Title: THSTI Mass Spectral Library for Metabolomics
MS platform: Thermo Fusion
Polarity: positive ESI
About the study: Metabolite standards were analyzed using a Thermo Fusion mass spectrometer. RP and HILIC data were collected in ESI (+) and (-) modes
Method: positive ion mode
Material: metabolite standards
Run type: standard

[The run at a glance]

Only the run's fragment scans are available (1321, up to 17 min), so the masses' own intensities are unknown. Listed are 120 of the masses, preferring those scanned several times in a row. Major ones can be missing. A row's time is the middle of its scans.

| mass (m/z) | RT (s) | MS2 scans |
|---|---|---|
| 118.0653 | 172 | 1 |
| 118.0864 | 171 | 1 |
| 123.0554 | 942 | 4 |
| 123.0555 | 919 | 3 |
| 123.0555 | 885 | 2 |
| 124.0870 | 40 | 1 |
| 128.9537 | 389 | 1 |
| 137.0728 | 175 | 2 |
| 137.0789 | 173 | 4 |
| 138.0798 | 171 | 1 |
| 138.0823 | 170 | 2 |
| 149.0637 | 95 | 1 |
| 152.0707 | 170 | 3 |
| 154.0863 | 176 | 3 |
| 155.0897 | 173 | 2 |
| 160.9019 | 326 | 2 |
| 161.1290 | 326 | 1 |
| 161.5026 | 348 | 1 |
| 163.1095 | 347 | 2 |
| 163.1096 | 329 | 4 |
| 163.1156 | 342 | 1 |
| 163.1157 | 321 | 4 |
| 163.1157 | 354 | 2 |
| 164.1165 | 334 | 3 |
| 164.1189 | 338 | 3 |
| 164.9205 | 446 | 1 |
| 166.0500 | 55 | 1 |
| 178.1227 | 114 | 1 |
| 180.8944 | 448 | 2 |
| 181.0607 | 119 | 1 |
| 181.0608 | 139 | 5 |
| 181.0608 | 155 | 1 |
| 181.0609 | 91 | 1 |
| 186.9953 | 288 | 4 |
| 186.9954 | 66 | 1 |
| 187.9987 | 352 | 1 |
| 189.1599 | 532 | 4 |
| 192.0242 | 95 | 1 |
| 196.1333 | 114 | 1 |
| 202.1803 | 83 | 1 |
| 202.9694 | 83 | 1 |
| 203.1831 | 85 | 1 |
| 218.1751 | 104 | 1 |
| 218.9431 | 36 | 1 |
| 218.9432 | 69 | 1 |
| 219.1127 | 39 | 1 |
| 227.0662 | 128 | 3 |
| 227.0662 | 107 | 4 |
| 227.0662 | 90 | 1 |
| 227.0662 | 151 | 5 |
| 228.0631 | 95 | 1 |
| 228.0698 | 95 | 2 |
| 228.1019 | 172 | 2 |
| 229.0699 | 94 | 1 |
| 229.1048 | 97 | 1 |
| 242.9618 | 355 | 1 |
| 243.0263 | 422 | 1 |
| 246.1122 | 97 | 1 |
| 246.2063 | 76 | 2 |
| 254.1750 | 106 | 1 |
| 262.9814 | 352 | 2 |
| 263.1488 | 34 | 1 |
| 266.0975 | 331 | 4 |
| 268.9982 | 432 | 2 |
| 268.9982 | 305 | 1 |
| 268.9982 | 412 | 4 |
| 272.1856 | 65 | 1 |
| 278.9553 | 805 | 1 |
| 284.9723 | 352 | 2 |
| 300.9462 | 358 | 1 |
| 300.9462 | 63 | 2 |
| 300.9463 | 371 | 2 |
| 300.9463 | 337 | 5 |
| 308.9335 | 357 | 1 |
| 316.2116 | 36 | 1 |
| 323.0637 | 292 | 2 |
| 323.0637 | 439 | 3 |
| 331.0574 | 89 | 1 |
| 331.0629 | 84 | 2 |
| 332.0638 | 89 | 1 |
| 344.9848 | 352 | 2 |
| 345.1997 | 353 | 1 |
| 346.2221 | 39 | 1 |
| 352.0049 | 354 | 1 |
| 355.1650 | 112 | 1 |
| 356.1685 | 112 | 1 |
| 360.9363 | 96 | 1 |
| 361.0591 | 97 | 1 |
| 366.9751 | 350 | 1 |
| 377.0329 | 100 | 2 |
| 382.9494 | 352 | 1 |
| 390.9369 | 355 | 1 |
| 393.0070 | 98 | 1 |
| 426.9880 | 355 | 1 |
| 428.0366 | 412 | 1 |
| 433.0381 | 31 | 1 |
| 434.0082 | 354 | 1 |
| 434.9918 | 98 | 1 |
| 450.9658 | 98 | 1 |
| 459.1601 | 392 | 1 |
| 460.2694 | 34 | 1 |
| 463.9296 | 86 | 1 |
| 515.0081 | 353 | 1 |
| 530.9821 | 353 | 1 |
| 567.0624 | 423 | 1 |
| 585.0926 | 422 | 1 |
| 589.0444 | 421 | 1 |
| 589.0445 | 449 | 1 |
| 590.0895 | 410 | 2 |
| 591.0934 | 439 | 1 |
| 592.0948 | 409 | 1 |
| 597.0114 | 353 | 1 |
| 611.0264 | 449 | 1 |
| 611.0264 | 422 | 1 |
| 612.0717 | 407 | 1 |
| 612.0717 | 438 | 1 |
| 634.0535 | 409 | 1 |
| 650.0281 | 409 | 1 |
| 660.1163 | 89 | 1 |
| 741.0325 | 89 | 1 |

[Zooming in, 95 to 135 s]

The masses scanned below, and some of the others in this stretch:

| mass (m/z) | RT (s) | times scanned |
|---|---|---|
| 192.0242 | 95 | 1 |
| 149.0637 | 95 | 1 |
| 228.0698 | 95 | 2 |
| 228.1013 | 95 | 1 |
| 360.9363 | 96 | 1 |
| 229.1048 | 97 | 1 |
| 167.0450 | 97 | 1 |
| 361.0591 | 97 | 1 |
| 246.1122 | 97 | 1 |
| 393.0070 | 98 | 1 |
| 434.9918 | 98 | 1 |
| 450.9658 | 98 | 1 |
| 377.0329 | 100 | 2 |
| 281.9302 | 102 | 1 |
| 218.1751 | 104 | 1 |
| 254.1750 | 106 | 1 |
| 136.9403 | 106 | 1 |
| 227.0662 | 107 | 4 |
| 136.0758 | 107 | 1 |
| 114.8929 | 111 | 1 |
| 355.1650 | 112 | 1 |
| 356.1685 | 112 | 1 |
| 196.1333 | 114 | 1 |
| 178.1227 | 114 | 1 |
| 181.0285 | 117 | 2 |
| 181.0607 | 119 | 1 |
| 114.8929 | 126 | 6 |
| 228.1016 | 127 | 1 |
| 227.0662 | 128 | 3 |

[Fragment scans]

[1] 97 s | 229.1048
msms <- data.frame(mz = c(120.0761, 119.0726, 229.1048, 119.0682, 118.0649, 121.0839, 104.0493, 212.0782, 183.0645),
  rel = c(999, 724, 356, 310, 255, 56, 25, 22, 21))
Tentative composition C14H14NO2+. What was isolated is the M+1 isotope of that ion.

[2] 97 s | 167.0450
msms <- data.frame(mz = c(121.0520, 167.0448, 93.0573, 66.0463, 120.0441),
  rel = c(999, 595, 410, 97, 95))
Likely formula C7H6N2O3 ([M+H]+, ion C7H7N2O3+).

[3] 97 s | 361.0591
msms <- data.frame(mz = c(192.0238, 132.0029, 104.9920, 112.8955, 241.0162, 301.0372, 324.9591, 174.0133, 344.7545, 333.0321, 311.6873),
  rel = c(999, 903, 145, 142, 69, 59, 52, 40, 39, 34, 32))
Ranked ion formulas (unconfirmed): C14H17O9S+ 0.50. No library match.

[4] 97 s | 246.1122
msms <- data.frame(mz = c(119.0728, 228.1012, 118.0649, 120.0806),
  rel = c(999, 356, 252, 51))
Tentative composition C14H16NO3+. Class: Benzene and substituted derivatives.
Peak assignments:
118.0649 C8H8N+
119.0728 C8H9N+•
120.0806 C8H10N+
228.1012 C14H14NO2+ (loss of H2O)

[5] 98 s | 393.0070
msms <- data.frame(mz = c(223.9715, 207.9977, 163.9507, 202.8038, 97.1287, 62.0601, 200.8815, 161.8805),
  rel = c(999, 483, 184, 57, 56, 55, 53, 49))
Reads as inorganic or metal-containing ion.

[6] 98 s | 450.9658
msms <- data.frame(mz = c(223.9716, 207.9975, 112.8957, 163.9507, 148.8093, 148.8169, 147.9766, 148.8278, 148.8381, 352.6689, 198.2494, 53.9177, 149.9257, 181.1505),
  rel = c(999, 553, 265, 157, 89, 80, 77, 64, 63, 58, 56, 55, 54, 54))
Reads as inorganic or metal-containing ion.

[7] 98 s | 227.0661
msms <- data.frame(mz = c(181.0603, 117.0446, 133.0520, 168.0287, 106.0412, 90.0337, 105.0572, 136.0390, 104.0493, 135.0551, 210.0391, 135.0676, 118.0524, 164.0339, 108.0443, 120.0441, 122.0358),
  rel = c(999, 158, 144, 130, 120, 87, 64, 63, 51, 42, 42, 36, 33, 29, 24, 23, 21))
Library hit: 3-nitro-l-tyrosine; C9H10N2O5; [M+H]+; c1(O)ccc(CC(N)C(=O)O)cc1[N+](=O)[O-].
Peak assignments:
90.0337 C6H4N+
104.0493 C7H6N+
106.0412 C7H6O+•
117.0446 C7H5N2+
120.0441 C7H6NO+
133.0520 C8H7NO+•
136.0390 C7H6NO2+ (loss of C2H5NO3)
164.0339 C8H6NO3+ (loss of CH5NO2)
168.0287 C7H6NO4+ (loss of C2H5NO)
181.0603 C8H9N2O3+ (loss of CH2O2)
210.0391 C9H8NO5+ (loss of NH3)

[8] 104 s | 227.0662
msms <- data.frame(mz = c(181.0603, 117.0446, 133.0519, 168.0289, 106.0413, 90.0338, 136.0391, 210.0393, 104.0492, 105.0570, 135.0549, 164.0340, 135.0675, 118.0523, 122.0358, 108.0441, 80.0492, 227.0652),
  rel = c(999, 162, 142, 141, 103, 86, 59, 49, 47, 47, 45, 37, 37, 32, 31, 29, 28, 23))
[M+H]+ of 3-nitro-l-tyrosine (C9H10N2O5); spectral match. NC(Cc1ccc(O)c([N+](=O)[O-])c1)C(=O)O.
Peak assignments:
80.0492 C5H6N+
90.0338 C6H4N+
104.0492 C7H6N+
106.0413 C7H6O+•
117.0446 C7H5N2+
133.0519 C8H7NO+•
136.0391 C7H6NO2+ (loss of C2H5NO3)
164.0340 C8H6NO3+ (loss of CH5NO2)
168.0289 C7H6NO4+ (loss of C2H5NO)
181.0603 C8H9N2O3+ (loss of CH2O2)
210.0393 C9H8NO5+ (loss of NH3)
227.0652 C9H11N2O5+ (precursor)

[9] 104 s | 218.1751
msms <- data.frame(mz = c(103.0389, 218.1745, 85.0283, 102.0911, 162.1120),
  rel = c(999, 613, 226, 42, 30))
The ion is C11H24NO3+.
Peak assignments:
85.0283 C4H5O2+
102.0911 C5H12NO+
103.0389 C4H7O3+
218.1745 C11H24NO3+ (precursor)
Candidates for C11H24NO3 [M]+, with the chance of each:
(4-butoxy-2-hydroxy-4-oxobutyl)-trimethylazanium, CCCCOC(=O)CC(O)C[N+](C)(C)C, p=0.48
CC(C)COC(=O)CC(O)C[N+](C)(C)C, p=0.13
CCC(C)OC(=O)CC(O)C[N+](C)(C)C (in silico), p=0.04
something else, p=0.35

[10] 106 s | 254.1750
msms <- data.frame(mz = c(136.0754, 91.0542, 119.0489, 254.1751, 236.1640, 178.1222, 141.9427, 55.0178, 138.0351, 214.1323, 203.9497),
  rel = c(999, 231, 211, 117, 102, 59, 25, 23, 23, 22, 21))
Likely formula C14H23NO3 ([M+H]+, ion C14H24NO3+).
Peak assignments:
91.0542 C7H7+
119.0489 C8H7O+
136.0754 C8H10NO+
178.1222 C11H16NO+ (loss of C3H8O2)
236.1640 C14H22NO2+ (loss of H2O)
254.1751 C14H24NO3+ (precursor)

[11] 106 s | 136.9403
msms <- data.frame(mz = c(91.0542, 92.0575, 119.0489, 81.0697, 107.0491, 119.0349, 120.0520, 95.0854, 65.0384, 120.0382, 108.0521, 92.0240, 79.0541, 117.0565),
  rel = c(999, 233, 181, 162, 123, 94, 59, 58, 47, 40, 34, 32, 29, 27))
No formula scored well. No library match.

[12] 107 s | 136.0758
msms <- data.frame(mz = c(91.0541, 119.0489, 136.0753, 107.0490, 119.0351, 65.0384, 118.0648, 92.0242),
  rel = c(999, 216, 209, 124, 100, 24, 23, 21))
The ion is C8H10NO+. Class: Phenols.
Peak assignments:
91.0541 C7H7+ (loss of CH3NO)
107.0490 C7H7O+ (loss of CH3N)
119.0489 C8H7O+ (loss of NH3)
136.0753 C8H10NO+ (precursor)

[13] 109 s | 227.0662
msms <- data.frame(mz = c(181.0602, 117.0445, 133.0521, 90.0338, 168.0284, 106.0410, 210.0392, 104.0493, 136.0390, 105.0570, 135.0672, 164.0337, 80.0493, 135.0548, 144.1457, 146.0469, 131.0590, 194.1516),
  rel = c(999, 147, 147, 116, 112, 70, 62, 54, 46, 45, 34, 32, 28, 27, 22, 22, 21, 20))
C9H10N2O5, seen as [M+H]+. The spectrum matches 3-nitro-l-tyrosine, NC(Cc1ccc(O)c([N+](=O)[O-])c1)C(=O)O (MSI level 2).
Peak assignments:
80.0493 C5H6N+
90.0338 C6H4N+
104.0493 C7H6N+
117.0445 C7H5N2+
133.0521 C8H7NO+•
136.0390 C7H6NO2+ (loss of C2H5NO3)
164.0337 C8H6NO3+ (loss of CH5NO2)
168.0284 C7H6NO4+ (loss of C2H5NO)
181.0602 C8H9N2O3+ (loss of CH2O2)
210.0392 C9H8NO5+ (loss of NH3)

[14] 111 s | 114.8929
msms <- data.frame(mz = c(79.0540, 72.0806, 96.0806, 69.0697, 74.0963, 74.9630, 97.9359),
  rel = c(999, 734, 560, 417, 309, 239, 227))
No formula scored well. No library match.

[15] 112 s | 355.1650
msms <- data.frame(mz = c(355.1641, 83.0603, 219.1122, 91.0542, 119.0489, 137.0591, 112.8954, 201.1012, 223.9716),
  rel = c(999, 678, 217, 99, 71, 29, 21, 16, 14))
Likely formula C20H22N2O4 ([M+H]+, ion C20H23N2O4+).
Peak assignments:
83.0603 C4H7N2+
91.0542 C7H7+
119.0489 C8H7O+
137.0591 C8H9O2+
219.1122 C12H15N2O2+
355.1641 C20H23N2O4+ (precursor)

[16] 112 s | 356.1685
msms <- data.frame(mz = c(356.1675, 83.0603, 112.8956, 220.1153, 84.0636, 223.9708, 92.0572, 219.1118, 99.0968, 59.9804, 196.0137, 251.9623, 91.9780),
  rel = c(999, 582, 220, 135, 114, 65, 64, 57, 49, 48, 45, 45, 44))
Likely formula C20H22N2O4 ([M+H]+, ion C20H23N2O4+). What was isolated is the M+1 isotope of that ion.

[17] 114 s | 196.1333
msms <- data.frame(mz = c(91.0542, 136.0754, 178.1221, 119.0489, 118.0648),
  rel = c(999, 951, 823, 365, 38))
The ion is C11H18NO2+. Class: Phenols.
Peak assignments:
91.0542 C7H7+
119.0489 C8H7O+
136.0754 C8H10NO+ (loss of C3H8O)
178.1221 C11H16NO+ (loss of H2O)

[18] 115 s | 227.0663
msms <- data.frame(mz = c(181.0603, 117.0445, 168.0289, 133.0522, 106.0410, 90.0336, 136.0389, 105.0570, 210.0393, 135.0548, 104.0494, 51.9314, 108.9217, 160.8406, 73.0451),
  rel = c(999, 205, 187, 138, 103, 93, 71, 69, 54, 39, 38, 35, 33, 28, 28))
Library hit: 3-nitro-l-tyrosine; C9H10N2O5; [M+H]+; NC(Cc1ccc(O)c([N+](=O)[O-])c1)C(=O)O. Regioisomers cannot be ruled out by MS2.
Peak assignments:
90.0336 C6H4N+
104.0494 C7H6N+
106.0410 C7H6O+•
117.0445 C7H5N2+
133.0522 C8H7NO+•
136.0389 C7H6NO2+ (loss of C2H5NO3)
168.0289 C7H6NO4+ (loss of C2H5NO)
181.0603 C8H9N2O3+ (loss of CH2O2)
210.0393 C9H8NO5+ (loss of NH3)

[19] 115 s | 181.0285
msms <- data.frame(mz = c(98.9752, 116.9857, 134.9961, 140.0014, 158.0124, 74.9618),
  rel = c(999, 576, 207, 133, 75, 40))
Probably not a sample metabolite as such: calcium adduct ion, CaC6H9N2O2+.

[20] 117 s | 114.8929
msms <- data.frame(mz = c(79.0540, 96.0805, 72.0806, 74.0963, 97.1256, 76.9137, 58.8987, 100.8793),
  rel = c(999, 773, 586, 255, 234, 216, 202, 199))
No formula scored well. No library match.

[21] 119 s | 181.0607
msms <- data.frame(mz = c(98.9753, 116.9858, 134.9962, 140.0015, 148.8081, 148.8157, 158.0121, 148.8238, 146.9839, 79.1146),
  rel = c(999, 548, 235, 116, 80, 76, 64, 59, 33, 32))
The ion is C8H9N2O3+. Possibly formed in the source. Some main peaks are unassigned, so the spectrum may be mixed.

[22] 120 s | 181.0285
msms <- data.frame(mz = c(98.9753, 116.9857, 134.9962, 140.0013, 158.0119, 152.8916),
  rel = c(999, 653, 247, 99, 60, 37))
Probably not a sample metabolite as such: calcium adduct ion, CaC6H9N2O2+.

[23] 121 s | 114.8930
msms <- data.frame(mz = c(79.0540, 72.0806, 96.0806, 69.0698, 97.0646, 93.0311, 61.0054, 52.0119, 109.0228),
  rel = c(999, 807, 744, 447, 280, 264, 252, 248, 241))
No formula scored well. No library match.

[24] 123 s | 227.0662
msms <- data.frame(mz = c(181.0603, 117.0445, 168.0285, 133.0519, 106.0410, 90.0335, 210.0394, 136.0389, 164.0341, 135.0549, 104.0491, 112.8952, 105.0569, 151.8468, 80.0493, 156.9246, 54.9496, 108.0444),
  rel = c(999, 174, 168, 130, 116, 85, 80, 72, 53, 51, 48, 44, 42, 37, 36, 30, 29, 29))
Neutral formula C9H10N2O5 ([M+H]+); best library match 3-nitro-l-tyrosine, SMILES NC(Cc1ccc(O)c([N+](=O)[O-])c1)C(=O)O.
Peak assignments:
80.0493 C5H6N+
90.0335 C6H4N+
104.0491 C7H6N+
106.0410 C7H6O+•
117.0445 C7H5N2+
133.0519 C8H7NO+•
136.0389 C7H6NO2+ (loss of C2H5NO3)
164.0341 C8H6NO3+ (loss of CH5NO2)
168.0285 C7H6NO4+ (loss of C2H5NO)
181.0603 C8H9N2O3+ (loss of CH2O2)
210.0394 C9H8NO5+ (loss of NH3)

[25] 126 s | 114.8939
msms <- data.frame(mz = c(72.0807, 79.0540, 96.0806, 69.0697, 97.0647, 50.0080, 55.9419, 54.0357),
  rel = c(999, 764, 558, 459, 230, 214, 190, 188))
No formula scored well. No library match.

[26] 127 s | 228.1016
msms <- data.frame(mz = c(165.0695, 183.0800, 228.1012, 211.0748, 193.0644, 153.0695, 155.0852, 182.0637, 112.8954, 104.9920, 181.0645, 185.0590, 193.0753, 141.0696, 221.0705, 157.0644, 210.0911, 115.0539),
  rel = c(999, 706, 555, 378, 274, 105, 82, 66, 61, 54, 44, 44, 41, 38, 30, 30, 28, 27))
Tentative composition C14H14NO2+.
Peak assignments:
153.0695 C12H9+ (loss of C2H5NO2)
155.0852 C12H11+ (loss of C2H3NO2)
165.0695 C13H9+ (loss of CH5NO2)
181.0645 C13H9O+ (loss of CH5NO)
183.0800 C13H11O+ (loss of CH3NO)
185.0590 C12H9O2+ (loss of C2H5N)
193.0644 C14H9O+ (loss of H2O + NH3)
211.0748 C14H11O2+ (loss of NH3)
228.1012 C14H14NO2+ (precursor)

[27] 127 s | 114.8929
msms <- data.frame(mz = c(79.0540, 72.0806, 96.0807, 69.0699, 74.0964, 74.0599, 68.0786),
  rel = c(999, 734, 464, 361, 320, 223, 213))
No formula scored well. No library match.

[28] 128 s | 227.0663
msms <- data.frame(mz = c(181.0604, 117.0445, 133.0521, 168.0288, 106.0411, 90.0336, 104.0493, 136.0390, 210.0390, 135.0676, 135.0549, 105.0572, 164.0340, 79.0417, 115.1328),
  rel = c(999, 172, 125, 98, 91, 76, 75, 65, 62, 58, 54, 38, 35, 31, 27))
Level 2: 3-nitro-l-tyrosine | C9H10N2O5 | [M+H]+ | NC(Cc1ccc(O)c([N+](=O)[O-])c1)C(=O)O A positional isomer or stereoisomer could give the same spectrum.
Peak assignments:
90.0336 C6H4N+
104.0493 C7H6N+
117.0445 C7H5N2+
133.0521 C8H7NO+•
136.0390 C7H6NO2+ (loss of C2H5NO3)
164.0340 C8H6NO3+ (loss of CH5NO2)
168.0288 C7H6NO4+ (loss of C2H5NO)
181.0604 C8H9N2O3+ (loss of CH2O2)
210.0390 C9H8NO5+ (loss of NH3)

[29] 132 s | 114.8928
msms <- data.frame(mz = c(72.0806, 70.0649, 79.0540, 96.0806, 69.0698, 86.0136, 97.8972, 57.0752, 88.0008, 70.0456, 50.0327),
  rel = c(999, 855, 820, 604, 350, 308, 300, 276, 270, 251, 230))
No formula scored well. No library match.

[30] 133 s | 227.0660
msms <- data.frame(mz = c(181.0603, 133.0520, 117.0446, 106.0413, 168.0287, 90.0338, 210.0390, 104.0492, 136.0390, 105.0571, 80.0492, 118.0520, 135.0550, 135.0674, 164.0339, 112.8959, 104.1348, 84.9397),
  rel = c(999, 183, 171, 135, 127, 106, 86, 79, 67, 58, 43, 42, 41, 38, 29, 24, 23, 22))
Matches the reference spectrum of 3-nitro-l-tyrosine. Formula C9H10N2O5, ion [M+H]+, structure c1cc(CC(N)C(=O)O)cc([N+](=O)[O-])c1O.
Peak assignments:
80.0492 C5H6N+
90.0338 C6H4N+
104.0492 C7H6N+
106.0413 C7H6O+•
117.0446 C7H5N2+
133.0520 C8H7NO+•
136.0390 C7H6NO2+ (loss of C2H5NO3)
164.0339 C8H6NO3+ (loss of CH5NO2)
168.0287 C7H6NO4+ (loss of C2H5NO)
181.0603 C8H9N2O3+ (loss of CH2O2)
210.0390 C9H8NO5+ (loss of NH3)

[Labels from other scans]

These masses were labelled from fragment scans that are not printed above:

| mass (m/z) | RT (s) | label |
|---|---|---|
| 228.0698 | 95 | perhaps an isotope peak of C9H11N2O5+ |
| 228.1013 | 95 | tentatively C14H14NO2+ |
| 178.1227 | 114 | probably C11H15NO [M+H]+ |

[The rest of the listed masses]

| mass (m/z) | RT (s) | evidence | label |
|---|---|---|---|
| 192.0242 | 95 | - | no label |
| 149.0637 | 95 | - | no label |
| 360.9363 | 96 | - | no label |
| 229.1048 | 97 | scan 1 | perhaps an isotope peak of C14H14NO2+ |
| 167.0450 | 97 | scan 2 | probably C7H6N2O3 [M+H]+ |
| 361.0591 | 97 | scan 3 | no label |
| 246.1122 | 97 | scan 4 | tentatively C14H16NO3+ |
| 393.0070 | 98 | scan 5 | probably an inorganic or metal-containing ion |
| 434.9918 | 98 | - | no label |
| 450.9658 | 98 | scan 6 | probably an inorganic or metal-containing ion |
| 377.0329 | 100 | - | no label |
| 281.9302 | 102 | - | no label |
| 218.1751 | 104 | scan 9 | C11H24NO3+ |
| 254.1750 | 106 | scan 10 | probably C14H23NO3 [M+H]+ |
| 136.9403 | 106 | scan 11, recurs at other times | no label (perhaps background, or a peak's tail) |
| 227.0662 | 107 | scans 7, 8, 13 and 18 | putatively 3-nitro-l-tyrosine, C9H10N2O5 [M+H]+ |
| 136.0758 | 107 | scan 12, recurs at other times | C8H10NO+ (perhaps background, or a peak's tail) |
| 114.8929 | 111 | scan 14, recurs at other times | no label (perhaps background, or a peak's tail) |
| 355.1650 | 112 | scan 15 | probably C20H22N2O4 [M+H]+ |
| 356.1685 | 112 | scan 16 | perhaps an isotope peak of C20H23N2O4+ |
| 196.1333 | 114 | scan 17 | C11H18NO2+ |
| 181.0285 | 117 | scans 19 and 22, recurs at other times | probably a calcium adduct ion (perhaps background, or a peak's tail) |
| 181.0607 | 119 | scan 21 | probably C8H9N2O3+ (the spectrum may be mixed) |
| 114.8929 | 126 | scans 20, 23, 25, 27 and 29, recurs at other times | no label (perhaps background, or a peak's tail) |
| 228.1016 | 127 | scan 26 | tentatively C14H14NO2+ |
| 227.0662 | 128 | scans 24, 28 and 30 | putatively 3-nitro-l-tyrosine, C9H10N2O5 [M+H]+ |